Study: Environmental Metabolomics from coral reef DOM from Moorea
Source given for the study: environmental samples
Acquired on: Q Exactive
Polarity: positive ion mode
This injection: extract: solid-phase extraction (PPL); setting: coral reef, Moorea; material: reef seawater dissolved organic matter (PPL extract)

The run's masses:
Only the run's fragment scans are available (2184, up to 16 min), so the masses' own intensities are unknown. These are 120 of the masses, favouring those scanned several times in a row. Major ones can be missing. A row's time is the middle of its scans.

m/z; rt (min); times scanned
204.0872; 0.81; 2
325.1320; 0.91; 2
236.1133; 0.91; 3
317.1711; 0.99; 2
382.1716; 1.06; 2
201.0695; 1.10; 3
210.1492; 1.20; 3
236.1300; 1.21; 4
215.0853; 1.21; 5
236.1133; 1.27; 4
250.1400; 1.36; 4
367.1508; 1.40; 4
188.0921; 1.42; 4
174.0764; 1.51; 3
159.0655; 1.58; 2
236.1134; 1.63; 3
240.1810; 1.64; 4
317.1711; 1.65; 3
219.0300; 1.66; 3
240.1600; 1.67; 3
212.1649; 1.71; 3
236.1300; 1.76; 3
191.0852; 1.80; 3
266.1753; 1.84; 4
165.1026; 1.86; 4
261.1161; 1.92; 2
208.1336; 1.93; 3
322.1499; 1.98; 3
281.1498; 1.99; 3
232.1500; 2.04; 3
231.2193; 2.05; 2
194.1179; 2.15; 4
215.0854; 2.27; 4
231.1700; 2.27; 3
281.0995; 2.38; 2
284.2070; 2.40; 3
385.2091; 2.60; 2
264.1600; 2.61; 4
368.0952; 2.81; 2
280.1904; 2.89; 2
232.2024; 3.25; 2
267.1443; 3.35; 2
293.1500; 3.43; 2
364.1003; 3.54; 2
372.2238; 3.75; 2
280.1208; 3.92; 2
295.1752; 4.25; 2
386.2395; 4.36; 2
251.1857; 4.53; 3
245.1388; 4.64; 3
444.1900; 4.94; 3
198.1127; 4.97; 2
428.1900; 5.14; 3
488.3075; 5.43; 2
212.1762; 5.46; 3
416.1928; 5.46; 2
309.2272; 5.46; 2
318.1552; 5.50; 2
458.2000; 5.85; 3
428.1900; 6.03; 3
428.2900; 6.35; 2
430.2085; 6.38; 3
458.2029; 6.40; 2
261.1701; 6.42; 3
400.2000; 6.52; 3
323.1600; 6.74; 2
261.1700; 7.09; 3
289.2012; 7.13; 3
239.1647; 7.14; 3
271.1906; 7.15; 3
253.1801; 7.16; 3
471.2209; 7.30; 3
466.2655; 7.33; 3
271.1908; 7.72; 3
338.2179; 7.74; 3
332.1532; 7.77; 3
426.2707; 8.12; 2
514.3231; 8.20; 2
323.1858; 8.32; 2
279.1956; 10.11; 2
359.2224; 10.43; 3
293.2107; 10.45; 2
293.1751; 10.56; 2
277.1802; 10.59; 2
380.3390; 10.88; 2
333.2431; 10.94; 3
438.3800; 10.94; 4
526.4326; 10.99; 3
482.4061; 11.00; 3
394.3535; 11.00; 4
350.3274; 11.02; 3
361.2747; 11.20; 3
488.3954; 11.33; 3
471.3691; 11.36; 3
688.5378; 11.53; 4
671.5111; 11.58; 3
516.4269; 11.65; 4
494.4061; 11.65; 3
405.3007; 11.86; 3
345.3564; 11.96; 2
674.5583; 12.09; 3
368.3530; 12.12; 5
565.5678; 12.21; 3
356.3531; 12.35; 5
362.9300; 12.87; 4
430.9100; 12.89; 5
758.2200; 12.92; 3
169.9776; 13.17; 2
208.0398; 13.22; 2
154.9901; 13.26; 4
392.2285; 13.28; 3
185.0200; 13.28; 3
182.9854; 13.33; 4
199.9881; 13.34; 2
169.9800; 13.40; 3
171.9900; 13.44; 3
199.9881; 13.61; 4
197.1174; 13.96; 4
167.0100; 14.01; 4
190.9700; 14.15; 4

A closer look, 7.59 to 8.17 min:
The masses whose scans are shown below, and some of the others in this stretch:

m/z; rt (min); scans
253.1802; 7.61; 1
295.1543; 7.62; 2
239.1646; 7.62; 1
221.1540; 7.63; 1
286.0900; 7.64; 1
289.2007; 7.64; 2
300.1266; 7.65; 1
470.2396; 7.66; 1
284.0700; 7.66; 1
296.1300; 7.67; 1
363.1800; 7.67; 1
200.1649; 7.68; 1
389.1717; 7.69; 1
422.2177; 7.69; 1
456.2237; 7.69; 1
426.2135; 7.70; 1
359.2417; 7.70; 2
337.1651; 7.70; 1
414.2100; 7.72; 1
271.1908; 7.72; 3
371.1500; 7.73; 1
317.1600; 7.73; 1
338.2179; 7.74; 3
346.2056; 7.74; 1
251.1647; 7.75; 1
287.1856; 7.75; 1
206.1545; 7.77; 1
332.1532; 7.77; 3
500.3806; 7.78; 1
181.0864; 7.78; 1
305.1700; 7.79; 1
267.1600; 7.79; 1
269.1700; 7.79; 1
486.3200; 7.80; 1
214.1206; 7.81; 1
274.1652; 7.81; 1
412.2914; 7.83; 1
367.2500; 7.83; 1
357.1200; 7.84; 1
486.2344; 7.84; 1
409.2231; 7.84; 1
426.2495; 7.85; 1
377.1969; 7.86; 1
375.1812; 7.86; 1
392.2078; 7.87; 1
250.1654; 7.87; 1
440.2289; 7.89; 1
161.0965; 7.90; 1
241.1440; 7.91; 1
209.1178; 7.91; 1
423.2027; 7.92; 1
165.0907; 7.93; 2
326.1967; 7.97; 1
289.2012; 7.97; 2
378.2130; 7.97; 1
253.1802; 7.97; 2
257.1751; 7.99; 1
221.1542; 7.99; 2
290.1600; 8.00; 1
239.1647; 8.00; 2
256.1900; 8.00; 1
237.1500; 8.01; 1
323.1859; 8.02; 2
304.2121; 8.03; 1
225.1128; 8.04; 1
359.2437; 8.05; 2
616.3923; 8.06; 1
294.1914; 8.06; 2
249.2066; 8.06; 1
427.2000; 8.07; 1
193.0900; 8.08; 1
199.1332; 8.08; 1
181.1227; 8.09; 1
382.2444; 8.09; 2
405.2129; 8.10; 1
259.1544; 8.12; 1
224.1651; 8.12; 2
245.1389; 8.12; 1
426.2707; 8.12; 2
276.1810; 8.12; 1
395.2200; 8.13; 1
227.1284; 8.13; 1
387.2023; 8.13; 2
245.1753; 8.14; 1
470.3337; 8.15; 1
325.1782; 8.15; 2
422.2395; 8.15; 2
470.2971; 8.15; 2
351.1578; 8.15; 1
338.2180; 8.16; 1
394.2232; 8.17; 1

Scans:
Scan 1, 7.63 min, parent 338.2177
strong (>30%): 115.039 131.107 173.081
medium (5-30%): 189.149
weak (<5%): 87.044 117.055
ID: Likely formula C15H28O7 ([M+NH4]+, ion C15H32NO7+).
Peaks: 189.149 C10H21O3+; 173.081 C8H13O4+; 131.107 C7H15O2+; 115.039 C5H7O3+

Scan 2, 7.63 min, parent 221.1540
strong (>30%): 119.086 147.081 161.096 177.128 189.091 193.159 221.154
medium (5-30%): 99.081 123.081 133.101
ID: Ion formula C14H21O2+; adduct and structure open.
Peaks: 221.154 C14H21O2+ precursor; 193.159 C13H21O+ (CO lost); 177.128 C12H17O+ (C2H4O lost); 161.096 C11H13O+ (C3H8O lost); 147.081 C10H11O+ (C4H10O lost); 133.101 C10H13+ (C4H8O2 lost); 123.081 C8H11O+ (C6H10O lost); 119.086 C9H11+; 99.081 C6H11O+

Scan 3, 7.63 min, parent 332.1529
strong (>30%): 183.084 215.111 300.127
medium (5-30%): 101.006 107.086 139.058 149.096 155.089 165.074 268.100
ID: Likely formula C15H25NO5S ([M+H]+, ion C15H26NO5S+).
Peaks: 300.127 C14H22NO4S+ (CH4O lost); 268.100 C13H18NO3S+; 215.111 C11H19O2S+; 183.084 C10H15OS+; 165.074 C10H13S+; 155.089 C9H15S+; 149.096 C10H13O+; 139.058 C8H11S+; 107.086 C8H11+; 101.006 C4H5OS+

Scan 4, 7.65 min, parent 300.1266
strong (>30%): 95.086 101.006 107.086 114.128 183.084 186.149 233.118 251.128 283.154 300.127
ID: Tentative formulas, best first: C14H22NO4S+, score 0.47. Fragments with one fitting formula: 114.128 C7H16N+, 107.086 C8H11+, 95.086 C7H11+.

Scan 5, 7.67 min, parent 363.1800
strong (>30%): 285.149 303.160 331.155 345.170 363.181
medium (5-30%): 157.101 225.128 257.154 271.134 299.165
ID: Ion formula C20H27O6+; adduct and structure open.
Peaks: 363.181 C20H27O6+ precursor; 345.170 C20H25O5+ (H2O lost); 331.155 C19H23O5+ (CH4O lost); 303.160 C18H23O4+ (C2H4O2 lost); 299.165 C19H23O3+ (CH2O2 + H2O lost); 285.149 C18H21O3+ (C2H6O3 lost); 271.134 C17H19O3+ (C3H8O3 lost); 257.154 C17H21O2+; 225.128 C16H17O+; 157.101 C12H13+

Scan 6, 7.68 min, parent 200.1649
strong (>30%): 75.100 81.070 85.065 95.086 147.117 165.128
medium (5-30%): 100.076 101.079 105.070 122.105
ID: Ion formula C11H22NO2+; adduct and structure open.
Peaks: 165.128 C11H17O+ (H2O + NH3 lost); 147.117 C11H15+ (2 H2O + NH3 lost); 105.070 C8H9+; 100.076 C5H10NO+; 95.086 C7H11+; 85.065 C5H9O+; 81.070 C6H9+

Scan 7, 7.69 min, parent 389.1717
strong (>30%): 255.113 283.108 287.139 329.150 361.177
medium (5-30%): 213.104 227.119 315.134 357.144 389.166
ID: Likely formula C20H24N2O6 ([M+H]+, ion C20H25N2O6+).
Peaks: 361.177 C19H25N2O5+ (CO lost); 357.144 C19H21N2O5+ (CH4O lost); 329.150 C18H21N2O4+ (C2H4O2 lost); 315.134 C17H19N2O4+ (C3H6O2 lost); 287.139 C16H19N2O3+; 283.108 C16H15N2O3+; 255.113 C15H15N2O2+; 227.119 C14H15N2O+; 213.104 C13H13N2O+

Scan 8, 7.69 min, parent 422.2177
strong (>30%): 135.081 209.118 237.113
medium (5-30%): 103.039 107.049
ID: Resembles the [M+NH4]+ spectrum of Bisphenol A (2,3-dihydroxypropyl) glycidyl ether (CC(C)(c1ccc(OCC(O)CO)cc1)c1ccc(OCC2CO2)cc1, m/z 376.2118); the precursor differs by +CH2O2. So [M+NH4]+ of C22H28O7. Treat the relationship as a lead only.
Peaks: 237.113 C13H17O4+; 209.118 C12H17O3+; 135.081 C9H11O+; 107.049 C7H7O+

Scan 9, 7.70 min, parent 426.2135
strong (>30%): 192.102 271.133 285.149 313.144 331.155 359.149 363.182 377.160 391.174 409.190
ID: Ion formula C21H32NO8+; adduct and structure open.
Peaks: 377.160 C20H25O7+; 363.182 C20H27O6+ (CH5NO2 lost); 359.149 C20H23O6+; 331.155 C19H23O5+; 313.144 C19H21O4+; 285.149 C18H21O3+; 192.102 C11H14NO2+

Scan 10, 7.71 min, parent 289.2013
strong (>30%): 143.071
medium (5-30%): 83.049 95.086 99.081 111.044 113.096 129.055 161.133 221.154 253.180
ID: Likely formula C15H28O5 ([M+H]+, ion C15H29O5+).
Peaks: 253.180 C15H25O3+ (2 H2O lost); 221.154 C14H21O2+; 161.133 C12H17+; 143.071 C7H11O3+; 129.055 C6H9O3+; 113.096 C7H13O+; 111.044 C6H7O2+; 99.081 C6H11O+; 95.086 C7H11+; 83.049 C5H7O+

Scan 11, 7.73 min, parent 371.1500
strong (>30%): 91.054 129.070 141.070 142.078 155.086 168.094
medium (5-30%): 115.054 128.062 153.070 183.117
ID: Tentative composition C21H23O6+.
Peaks: 183.117 C14H15+; 168.094 C13H12+•; 155.086 C12H11+; 153.070 C12H9+; 142.078 C11H10+•; 141.070 C11H9+; 129.070 C10H9+; 128.062 C10H8+•; 115.054 C9H7+; 91.054 C7H7+

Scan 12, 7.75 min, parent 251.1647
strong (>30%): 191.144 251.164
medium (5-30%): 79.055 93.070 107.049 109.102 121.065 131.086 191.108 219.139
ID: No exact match. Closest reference: Canangalia H, COC(=O)C=C(C)CCC1C(C)(O)CCC(O)C1(C)C ([M+H-2H2O]+ 249.1849), shifted by +1.9793 (+O -CH2). That gives C15H23O3+. Treat the relationship as a lead only.
Peaks: 251.164 C15H23O3+ precursor; 219.139 C14H19O2+ (CH4O lost); 191.144 C13H19O+ (C2H4O2 lost); 121.065 C8H9O+; 109.102 C8H13+; 107.049 C7H7O+; 93.070 C7H9+; 79.055 C6H7+

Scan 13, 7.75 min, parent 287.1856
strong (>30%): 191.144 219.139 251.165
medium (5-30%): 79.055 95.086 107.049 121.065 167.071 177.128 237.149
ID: Likely formula C15H26O5 ([M+H]+, ion C15H27O5+).
Peaks: 251.165 C15H23O3+ (2 H2O lost); 237.149 C14H21O3+; 219.139 C14H19O2+; 191.144 C13H19O+; 177.128 C12H17O+; 121.065 C8H9O+; 107.049 C7H7O+; 95.086 C7H11+; 79.055 C6H7+

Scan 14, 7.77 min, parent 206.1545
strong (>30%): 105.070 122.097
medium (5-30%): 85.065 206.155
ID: Likely formula C13H19NO ([M+H]+, ion C13H20NO+). Likely class: Fatty Acyls.
Chance of each structure for C13H19NO [M+H]+: 19% N-(2-phenylethyl)pentanamide, CCCCC(=O)NCCc1ccccc1; 19% 3-methyl-n-(2-phenylethyl)butanamide, CC(C)CC(=O)NCCc1ccccc1; 3% 2-Methylbutyric acid 2-phenylethylamide, CCC(C)C(=O)NCCc1ccccc1; 59% none of these
Peaks: 206.155 C13H20NO+ precursor; 122.097 C8H12N+ (C5H8O lost); 105.070 C8H9+; 85.065 C5H9O+

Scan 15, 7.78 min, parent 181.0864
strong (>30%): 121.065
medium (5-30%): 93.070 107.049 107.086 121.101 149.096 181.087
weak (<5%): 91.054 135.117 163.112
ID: Ion formula C10H13O3+; adduct and structure open.
Peaks: 181.087 C10H13O3+ precursor; 121.065 C8H9O+ (C2H4O2 lost); 107.086 C8H11+ (C2H2O3 lost); 107.049 C7H7O+ (C3H6O2 lost); 93.070 C7H9+ (C3H4O3 lost)

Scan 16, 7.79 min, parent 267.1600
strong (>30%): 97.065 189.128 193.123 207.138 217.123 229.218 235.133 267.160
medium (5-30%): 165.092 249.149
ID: Ion formula C15H23O4+; adduct and structure open.
Peaks: 267.160 C15H23O4+ precursor; 249.149 C15H21O3+ (H2O lost); 235.133 C14H19O3+ (CH4O lost); 217.123 C14H17O2+; 207.138 C13H19O2+ (C2H4O2 lost); 193.123 C12H17O2+ (C3H6O2 lost); 189.128 C13H17O+ (C2H6O3 lost); 165.092 C10H13O2+; 97.065 C6H9O+

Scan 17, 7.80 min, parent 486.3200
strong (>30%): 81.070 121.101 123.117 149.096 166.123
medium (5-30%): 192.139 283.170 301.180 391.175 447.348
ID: Tentative formulas, best first: C29H44NO5+, score 0.11. Fragments with one fitting formula: 166.123 C10H16NO+, 149.096 C10H13O+, 123.117 C9H15+, 121.101 C9H13+, 81.070 C6H9+.

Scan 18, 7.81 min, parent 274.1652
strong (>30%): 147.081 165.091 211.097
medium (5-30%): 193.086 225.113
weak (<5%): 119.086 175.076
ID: Likely formula C13H20O5 ([M+NH4]+, ion C13H24NO5+).
Peaks: 225.113 C12H17O4+; 211.097 C11H15O4+; 193.086 C11H13O3+; 165.091 C10H13O2+; 147.081 C10H11O+

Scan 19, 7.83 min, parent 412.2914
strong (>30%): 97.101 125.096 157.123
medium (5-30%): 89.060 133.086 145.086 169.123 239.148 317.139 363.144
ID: Likely formula C19H38O8 ([M+NH4]+, ion C19H42NO8+). Likely class: Fatty Acyls.
Peaks: 239.148 C10H23O6+; 169.123 C10H17O2+; 157.123 C9H17O2+; 145.086 C7H13O3+; 133.086 C6H13O3+; 125.096 C8H13O+; 97.101 C7H13+; 89.060 C4H9O2+

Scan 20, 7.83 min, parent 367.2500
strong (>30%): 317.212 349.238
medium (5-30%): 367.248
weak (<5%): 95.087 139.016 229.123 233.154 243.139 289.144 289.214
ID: Tentative composition C21H35O5+.
Peaks: 367.248 C21H35O5+ precursor; 349.238 C21H33O4+ (H2O lost); 317.212 C20H29O3+; 233.154 C15H21O2+

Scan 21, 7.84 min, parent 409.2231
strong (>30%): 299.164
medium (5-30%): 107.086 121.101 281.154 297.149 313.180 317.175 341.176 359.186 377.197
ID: Likely formula C22H32O7 ([M+H]+, ion C22H33O7+).
Peaks: 377.197 C21H29O6+ (CH4O lost); 359.186 C21H27O5+; 341.176 C21H25O4+; 317.175 C19H25O4+ (C3H8O3 lost); 313.180 C20H25O3+; 299.164 C19H23O3+; 297.149 C19H21O3+; 281.154 C19H21O2+; 121.101 C9H13+; 107.086 C8H11+

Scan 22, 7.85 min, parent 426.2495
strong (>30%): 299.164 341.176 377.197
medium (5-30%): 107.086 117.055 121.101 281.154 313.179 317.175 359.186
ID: Elutes with scan 21, and the two masses fit one molecule, C22H32O7, as [M+H]+ there and [M+NH4]+ here. The ion is then C22H36NO7+.
Peaks: 377.197 C21H29O6+; 359.186 C21H27O5+; 341.176 C21H25O4+; 317.175 C19H25O4+; 313.179 C20H25O3+; 299.164 C19H23O3+; 281.154 C19H21O2+; 121.101 C9H13+; 117.055 C5H9O3+; 107.086 C8H11+

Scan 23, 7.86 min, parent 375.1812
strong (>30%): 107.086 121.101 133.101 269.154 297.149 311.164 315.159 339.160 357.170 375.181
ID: Ion formula C21H27O6+; adduct and structure open.
Peaks: 375.181 C21H27O6+ precursor; 357.170 C21H25O5+ (H2O lost); 339.160 C21H23O4+ (2 H2O lost); 315.159 C19H23O4+ (C2H4O2 lost); 311.164 C20H23O3+ (CH2O2 + H2O lost); 297.149 C19H21O3+ (C2H6O3 lost); 269.154 C18H21O2+; 133.101 C10H13+; 121.101 C9H13+; 107.086 C8H11+

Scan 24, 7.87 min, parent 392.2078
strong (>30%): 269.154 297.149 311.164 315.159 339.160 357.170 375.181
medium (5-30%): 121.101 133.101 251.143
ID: Likely formula C21H26O6 ([M+NH4]+, ion C21H30NO6+).
Peaks: 375.181 C21H27O6+ (NH3 lost); 357.170 C21H25O5+ (H2O + NH3 lost); 339.160 C21H23O4+ (2 H2O + NH3 lost); 315.159 C19H23O4+ (C2H7NO2 lost); 311.164 C20H23O3+; 297.149 C19H21O3+; 269.154 C18H21O2+; 251.143 C18H19O+; 133.101 C10H13+; 121.101 C9H13+

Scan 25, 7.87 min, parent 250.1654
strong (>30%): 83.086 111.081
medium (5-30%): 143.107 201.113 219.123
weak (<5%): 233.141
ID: Ion formula C11H24NO5+; adduct and structure open.
Peaks: 219.123 C10H19O5+ (CH5N lost); 201.113 C10H17O4+; 143.107 C8H15O2+; 111.081 C7H11O+; 83.086 C6H11+

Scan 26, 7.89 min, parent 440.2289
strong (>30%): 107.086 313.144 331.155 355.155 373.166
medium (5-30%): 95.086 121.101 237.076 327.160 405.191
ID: Likely formula C22H30O8 ([M+NH4]+, ion C22H34NO8+).
Peaks: 405.191 C22H29O7+ (H2O + NH3 lost); 373.166 C21H25O6+; 355.155 C21H23O5+; 331.155 C19H23O5+; 327.160 C20H23O4+; 313.144 C19H21O4+; 237.076 C12H13O5+; 121.101 C9H13+; 107.086 C8H11+; 95.086 C7H11+

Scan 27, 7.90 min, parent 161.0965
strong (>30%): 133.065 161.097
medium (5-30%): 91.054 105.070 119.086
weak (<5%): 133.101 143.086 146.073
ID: Ion formula C11H13O+; adduct and structure open.
Peaks: 161.097 C11H13O+ precursor; 143.086 C11H11+ (H2O lost); 133.101 C10H13+ (CO lost); 133.065 C9H9O+ (C2H4 lost); 119.086 C9H11+ (C2H2O lost); 105.070 C8H9+ (C3H4O lost); 91.054 C7H7+ (C4H6O lost)

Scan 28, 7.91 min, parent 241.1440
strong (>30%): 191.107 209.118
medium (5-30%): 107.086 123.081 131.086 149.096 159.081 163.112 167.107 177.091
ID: Likely formula C13H20O4 ([M+H]+, ion C13H21O4+).
Peaks: 209.118 C12H17O3+ (CH4O lost); 191.107 C12H15O2+; 177.091 C11H13O2+; 167.107 C10H15O2+ (C3H6O2 lost); 163.112 C11H15O+ (C2H6O3 lost); 159.081 C11H11O+; 149.096 C10H13O+ (C3H8O3 lost); 131.086 C10H11+; 123.081 C8H11O+; 107.086 C8H11+

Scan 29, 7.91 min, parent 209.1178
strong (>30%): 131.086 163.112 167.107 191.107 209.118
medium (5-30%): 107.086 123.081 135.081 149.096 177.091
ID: Ion formula C12H17O3+; adduct and structure open.
Peaks: 209.118 C12H17O3+ precursor; 191.107 C12H15O2+ (H2O lost); 177.091 C11H13O2+ (CH4O lost); 167.107 C10H15O2+ (C2H2O lost); 163.112 C11H15O+ (CH2O2 lost); 149.096 C10H13O+ (C2H4O2 lost); 135.081 C9H11O+ (C3H6O2 lost); 131.086 C10H11+ (C2H6O3 lost); 123.081 C8H11O+ (C4H6O2 lost); 107.086 C8H11+

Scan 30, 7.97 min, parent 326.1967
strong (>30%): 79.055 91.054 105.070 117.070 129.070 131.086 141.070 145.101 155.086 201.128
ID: Ion formula C17H28NO5+; adduct and structure open.
Peaks: 201.128 C14H17O+; 155.086 C12H11+; 145.101 C11H13+; 141.070 C11H9+; 131.086 C10H11+; 129.070 C10H9+; 117.070 C9H9+; 105.070 C8H9+; 91.054 C7H7+; 79.055 C6H7+

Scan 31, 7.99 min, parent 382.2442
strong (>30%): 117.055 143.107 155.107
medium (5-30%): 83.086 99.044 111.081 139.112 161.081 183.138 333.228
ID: Likely formula C17H32O8 ([M+NH4]+, ion C17H36NO8+). Likely class: Carboxylic acids and derivatives.
Peaks: 183.138 C11H19O2+; 161.081 C7H13O4+; 155.107 C9H15O2+; 143.107 C8H15O2+; 139.112 C9H15O+; 117.055 C5H9O3+; 111.081 C7H11O+; 99.044 C5H7O2+; 83.086 C6H11+

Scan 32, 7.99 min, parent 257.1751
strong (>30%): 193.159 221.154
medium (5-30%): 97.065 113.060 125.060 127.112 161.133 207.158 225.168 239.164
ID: Ion formula C14H25O4+; adduct and structure open.
Peaks: 239.164 C14H23O3+ (H2O lost); 221.154 C14H21O2+ (2 H2O lost); 193.159 C13H21O+ (CH2O2 + H2O lost); 161.133 C12H17+; 127.112 C8H15O+; 125.060 C7H9O2+; 113.060 C6H9O2+; 97.065 C6H9O+

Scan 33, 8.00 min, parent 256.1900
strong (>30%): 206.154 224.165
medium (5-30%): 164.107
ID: Likely formula C14H25NO3 ([M+H]+, ion C14H26NO3+).
Peaks: 224.165 C13H22NO2+ (CH4O lost); 206.154 C13H20NO+

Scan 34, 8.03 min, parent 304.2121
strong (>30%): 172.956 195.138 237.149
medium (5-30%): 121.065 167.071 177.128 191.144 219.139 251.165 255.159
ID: Likely formula C15H26O5 ([M+NH4]+, ion C15H30NO5+).
Peaks: 255.159 C14H23O4+; 251.165 C15H23O3+ (2 H2O + NH3 lost); 237.149 C14H21O3+; 219.139 C14H19O2+; 195.138 C12H19O2+; 191.144 C13H19O+; 177.128 C12H17O+; 167.071 C9H11O3+; 121.065 C8H9O+

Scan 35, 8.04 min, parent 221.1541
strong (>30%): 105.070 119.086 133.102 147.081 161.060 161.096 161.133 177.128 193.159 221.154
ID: Ion formula C14H21O2+; adduct and structure open.
Peaks: 221.154 C14H21O2+ precursor; 193.159 C13H21O+ (CO lost); 177.128 C12H17O+ (C2H4O lost); 161.133 C12H17+ (C2H4O2 lost); 161.096 C11H13O+ (C3H8O lost); 147.081 C10H11O+ (C4H10O lost); 133.102 C10H13+ (C4H8O2 lost); 119.086 C9H11+; 105.070 C8H9+

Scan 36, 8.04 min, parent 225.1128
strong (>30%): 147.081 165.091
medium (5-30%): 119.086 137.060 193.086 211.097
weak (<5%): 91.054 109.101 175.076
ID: Ion formula C12H17O4+; adduct and structure open.
Peaks: 211.097 C11H15O4+ (CH2 lost); 193.086 C11H13O3+ (CH4O lost); 165.091 C10H13O2+ (C2H4O2 lost); 147.081 C10H11O+ (C2H6O3 lost); 137.060 C8H9O2+ (C4H8O2 lost); 119.086 C9H11+

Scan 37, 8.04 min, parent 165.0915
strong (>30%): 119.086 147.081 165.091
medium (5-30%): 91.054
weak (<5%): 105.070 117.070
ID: Ion formula C10H13O2+; adduct and structure open.
Peaks: 165.091 C10H13O2+ precursor; 147.081 C10H11O+ (H2O lost); 119.086 C9H11+ (CH2O2 lost); 105.070 C8H9+ (C2H4O2 lost); 91.054 C7H7+ (C3H6O2 lost)

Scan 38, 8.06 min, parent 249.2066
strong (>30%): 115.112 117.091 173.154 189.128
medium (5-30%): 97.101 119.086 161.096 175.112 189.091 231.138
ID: Likely formula C13H28O4 ([M+H]+, ion C13H29O4+). Likely class: Organooxygen compounds.
Peaks: 173.154 C10H21O2+ (C3H8O2 lost); 119.086 C9H11+; 117.091 C6H13O2+; 115.112 C7H15O+; 97.101 C7H13+

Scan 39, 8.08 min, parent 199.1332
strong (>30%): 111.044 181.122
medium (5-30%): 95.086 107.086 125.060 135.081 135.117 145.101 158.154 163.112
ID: Ion formula C11H19O3+; adduct and structure open.
Peaks: 181.122 C11H17O2+ (H2O lost); 163.112 C11H15O+ (2 H2O lost); 145.101 C11H13+ (3 H2O lost); 135.117 C10H15+ (CH2O2 + H2O lost); 135.081 C9H11O+; 125.060 C7H9O2+ (C4H10O lost); 111.044 C6H7O2+ (C5H12O lost); 107.086 C8H11+ (C3H8O3 lost); 95.086 C7H11+

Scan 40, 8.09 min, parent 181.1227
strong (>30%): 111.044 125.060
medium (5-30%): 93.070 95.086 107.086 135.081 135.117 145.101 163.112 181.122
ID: Ion formula C11H17O2+; adduct and structure open.
Peaks: 181.122 C11H17O2+ precursor; 163.112 C11H15O+ (H2O lost); 145.101 C11H13+ (2 H2O lost); 135.117 C10H15+ (CH2O2 lost); 135.081 C9H11O+ (C2H6O lost); 125.060 C7H9O2+ (C4H8 lost); 111.044 C6H7O2+ (C5H10 lost); 107.086 C8H11+ (C3H6O2 lost); 95.086 C7H11+ (C4H6O2 lost); 93.070 C7H9+ (C4H8O2 lost)

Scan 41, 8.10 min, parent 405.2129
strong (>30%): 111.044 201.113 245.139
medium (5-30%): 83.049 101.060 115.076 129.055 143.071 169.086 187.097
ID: Likely formula C19H32O9 ([M+H]+, ion C19H33O9+).
Peaks: 245.139 C12H21O5+; 201.113 C10H17O4+; 187.097 C9H15O4+; 169.086 C9H13O3+; 143.071 C7H11O3+; 129.055 C6H9O3+; 115.076 C6H11O2+; 111.044 C6H7O2+; 101.060 C5H9O2+; 83.049 C5H7O+

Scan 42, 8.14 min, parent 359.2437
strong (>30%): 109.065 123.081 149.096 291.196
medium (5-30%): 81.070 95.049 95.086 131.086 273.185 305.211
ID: Likely formula C19H34O6 ([M+H]+, ion C19H35O6+). Likely class: Fatty Acyls.
Peaks: 305.211 C19H29O3+ (3 H2O lost); 291.196 C18H27O3+; 273.185 C18H25O2+; 149.096 C10H13O+; 131.086 C10H11+; 123.081 C8H11O+; 109.065 C7H9O+; 95.086 C7H11+; 95.049 C6H7O+; 81.070 C6H9+

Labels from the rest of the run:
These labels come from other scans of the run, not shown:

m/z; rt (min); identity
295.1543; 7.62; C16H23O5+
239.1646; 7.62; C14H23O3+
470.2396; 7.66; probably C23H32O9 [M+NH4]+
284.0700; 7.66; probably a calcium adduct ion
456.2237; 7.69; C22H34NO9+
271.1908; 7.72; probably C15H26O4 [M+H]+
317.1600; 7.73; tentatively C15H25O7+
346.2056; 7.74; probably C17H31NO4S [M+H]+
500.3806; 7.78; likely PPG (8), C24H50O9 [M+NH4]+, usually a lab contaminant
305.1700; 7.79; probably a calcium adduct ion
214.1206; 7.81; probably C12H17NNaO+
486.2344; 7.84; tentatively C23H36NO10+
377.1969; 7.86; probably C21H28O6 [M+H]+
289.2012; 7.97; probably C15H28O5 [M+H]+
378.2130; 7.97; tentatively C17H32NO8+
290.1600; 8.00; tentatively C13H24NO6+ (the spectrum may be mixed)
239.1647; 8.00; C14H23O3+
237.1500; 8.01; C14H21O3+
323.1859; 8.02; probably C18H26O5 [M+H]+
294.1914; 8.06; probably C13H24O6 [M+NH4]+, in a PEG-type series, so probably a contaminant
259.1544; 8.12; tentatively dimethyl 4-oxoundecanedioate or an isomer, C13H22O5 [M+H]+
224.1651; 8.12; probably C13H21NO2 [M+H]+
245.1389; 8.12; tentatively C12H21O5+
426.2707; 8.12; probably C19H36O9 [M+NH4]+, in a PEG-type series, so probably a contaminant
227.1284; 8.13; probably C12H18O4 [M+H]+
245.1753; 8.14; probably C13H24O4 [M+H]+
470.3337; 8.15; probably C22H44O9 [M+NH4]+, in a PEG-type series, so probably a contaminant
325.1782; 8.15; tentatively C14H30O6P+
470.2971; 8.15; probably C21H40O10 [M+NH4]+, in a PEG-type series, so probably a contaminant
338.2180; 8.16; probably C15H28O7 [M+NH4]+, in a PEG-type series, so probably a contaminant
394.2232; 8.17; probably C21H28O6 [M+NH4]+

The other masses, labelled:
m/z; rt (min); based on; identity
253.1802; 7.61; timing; probably [M+H-2H2O]+ of the molecule that gives 289.2007 (C15H28O5)
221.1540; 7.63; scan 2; C14H21O2+
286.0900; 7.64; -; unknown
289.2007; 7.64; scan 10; probably C15H28O5 [M+H]+
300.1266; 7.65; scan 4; unknown
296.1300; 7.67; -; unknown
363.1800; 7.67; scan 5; C20H27O6+
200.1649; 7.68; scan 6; C11H22NO2+
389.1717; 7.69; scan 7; probably C20H24N2O6 [M+H]+
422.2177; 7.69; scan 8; probably C22H28O7 [M+NH4]+
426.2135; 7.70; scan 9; C21H32NO8+
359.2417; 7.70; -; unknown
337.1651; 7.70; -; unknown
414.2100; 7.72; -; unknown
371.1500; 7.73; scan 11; tentatively C21H23O6+
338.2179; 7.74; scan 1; probably C15H28O7 [M+NH4]+, in a PEG-type series, so probably a contaminant
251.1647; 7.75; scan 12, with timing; probably [M+H-2H2O]+ of the molecule that gives 287.1856 (C15H26O5)
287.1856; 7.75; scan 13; probably C15H26O5 [M+H]+
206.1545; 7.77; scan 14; probably C13H19NO [M+H]+
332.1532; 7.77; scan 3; probably C15H25NO5S [M+H]+
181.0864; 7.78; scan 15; C10H13O3+
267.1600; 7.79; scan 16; C15H23O4+
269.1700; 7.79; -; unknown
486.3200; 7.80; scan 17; unknown
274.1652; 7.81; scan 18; probably C13H20O5 [M+NH4]+
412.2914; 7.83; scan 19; probably C19H38O8 [M+NH4]+
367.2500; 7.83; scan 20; tentatively C21H35O5+
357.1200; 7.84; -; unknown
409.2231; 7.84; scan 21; probably C22H32O7 [M+H]+
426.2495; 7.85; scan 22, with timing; probably [M+NH4]+ of the molecule that gives 409.2231 (C22H32O7)
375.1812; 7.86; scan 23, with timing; probably [M+H]+ of the molecule that gives 392.2078 (C21H26O6)
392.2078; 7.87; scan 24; probably C21H26O6 [M+NH4]+
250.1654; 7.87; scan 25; C11H24NO5+, in a PEG-type series, so probably a contaminant
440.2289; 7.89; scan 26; probably C22H30O8 [M+NH4]+
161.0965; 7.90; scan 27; C11H13O+
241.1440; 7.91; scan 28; probably C13H20O4 [M+H]+
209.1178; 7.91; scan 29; C12H17O3+
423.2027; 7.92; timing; probably [M+H]+ of the molecule that gives 440.2289 (C22H30O8)
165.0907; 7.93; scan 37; C10H13O2+
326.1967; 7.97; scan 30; C17H28NO5+
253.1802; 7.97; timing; probably [M+H-2H2O]+ of the molecule that gives 289.2012 (C15H28O5)
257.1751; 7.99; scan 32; C14H25O4+
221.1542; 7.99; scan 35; C14H21O2+
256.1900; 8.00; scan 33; probably C14H25NO3 [M+H]+
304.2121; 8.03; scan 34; probably C15H26O5 [M+NH4]+
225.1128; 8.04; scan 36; C12H17O4+
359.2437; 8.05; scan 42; probably C19H34O6 [M+H]+
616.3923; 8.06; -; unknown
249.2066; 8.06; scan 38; probably C13H28O4 [M+H]+
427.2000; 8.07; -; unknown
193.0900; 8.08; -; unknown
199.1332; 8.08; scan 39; C11H19O3+
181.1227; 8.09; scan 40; C11H17O2+
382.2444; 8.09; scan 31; probably C17H32O8 [M+NH4]+, in a PEG-type series, so probably a contaminant
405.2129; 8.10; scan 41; probably C19H32O9 [M+H]+
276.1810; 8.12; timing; probably [M+NH4]+ of the molecule that gives 259.1544 (tentatively dimethyl 4-oxoundecanedioate or an isomer)
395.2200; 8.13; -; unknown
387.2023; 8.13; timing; probably [M+H-H2O]+ of the molecule that gives 405.2129 (C19H32O9)
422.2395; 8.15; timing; probably [M+NH4]+ of the molecule that gives 405.2129 (C19H32O9)
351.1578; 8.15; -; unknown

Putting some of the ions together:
- At 7.64 min, 2 masses probably come from one molecule, C15H28O5: 289.2007 [M+H]+ and 253.1802 [M+H-2H2O]+.
- At 7.75 min, 2 masses probably come from one molecule, C15H26O5: 287.1856 [M+H]+ and 251.1647 [M+H-2H2O]+.
- At 7.84 min, 2 masses probably come from one molecule, C22H32O7: 409.2231 [M+H]+ and 426.2495 [M+NH4]+.
- At 7.87 min, 2 masses probably come from one molecule, C21H26O6: 392.2078 [M+NH4]+ and 375.1812 [M+H]+.
- At 7.89 min, 2 masses probably come from one molecule, C22H30O8: 440.2289 [M+NH4]+ and 423.2027 [M+H]+.
- At 7.97 min, 2 masses probably come from one molecule, C15H28O5: 289.2012 [M+H]+ and 253.1802 [M+H-2H2O]+.
- At 8.10 min, 3 masses probably come from one molecule, C19H32O9: 405.2129 [M+H]+, 422.2395 [M+NH4]+ and 387.2023 [M+H-H2O]+.
- At 8.12 min, 2 masses probably come from one molecule, tentatively dimethyl 4-oxoundecanedioate or an isomer (C13H22O5): 259.1544 [M+H]+ and 276.1810 [M+NH4]+.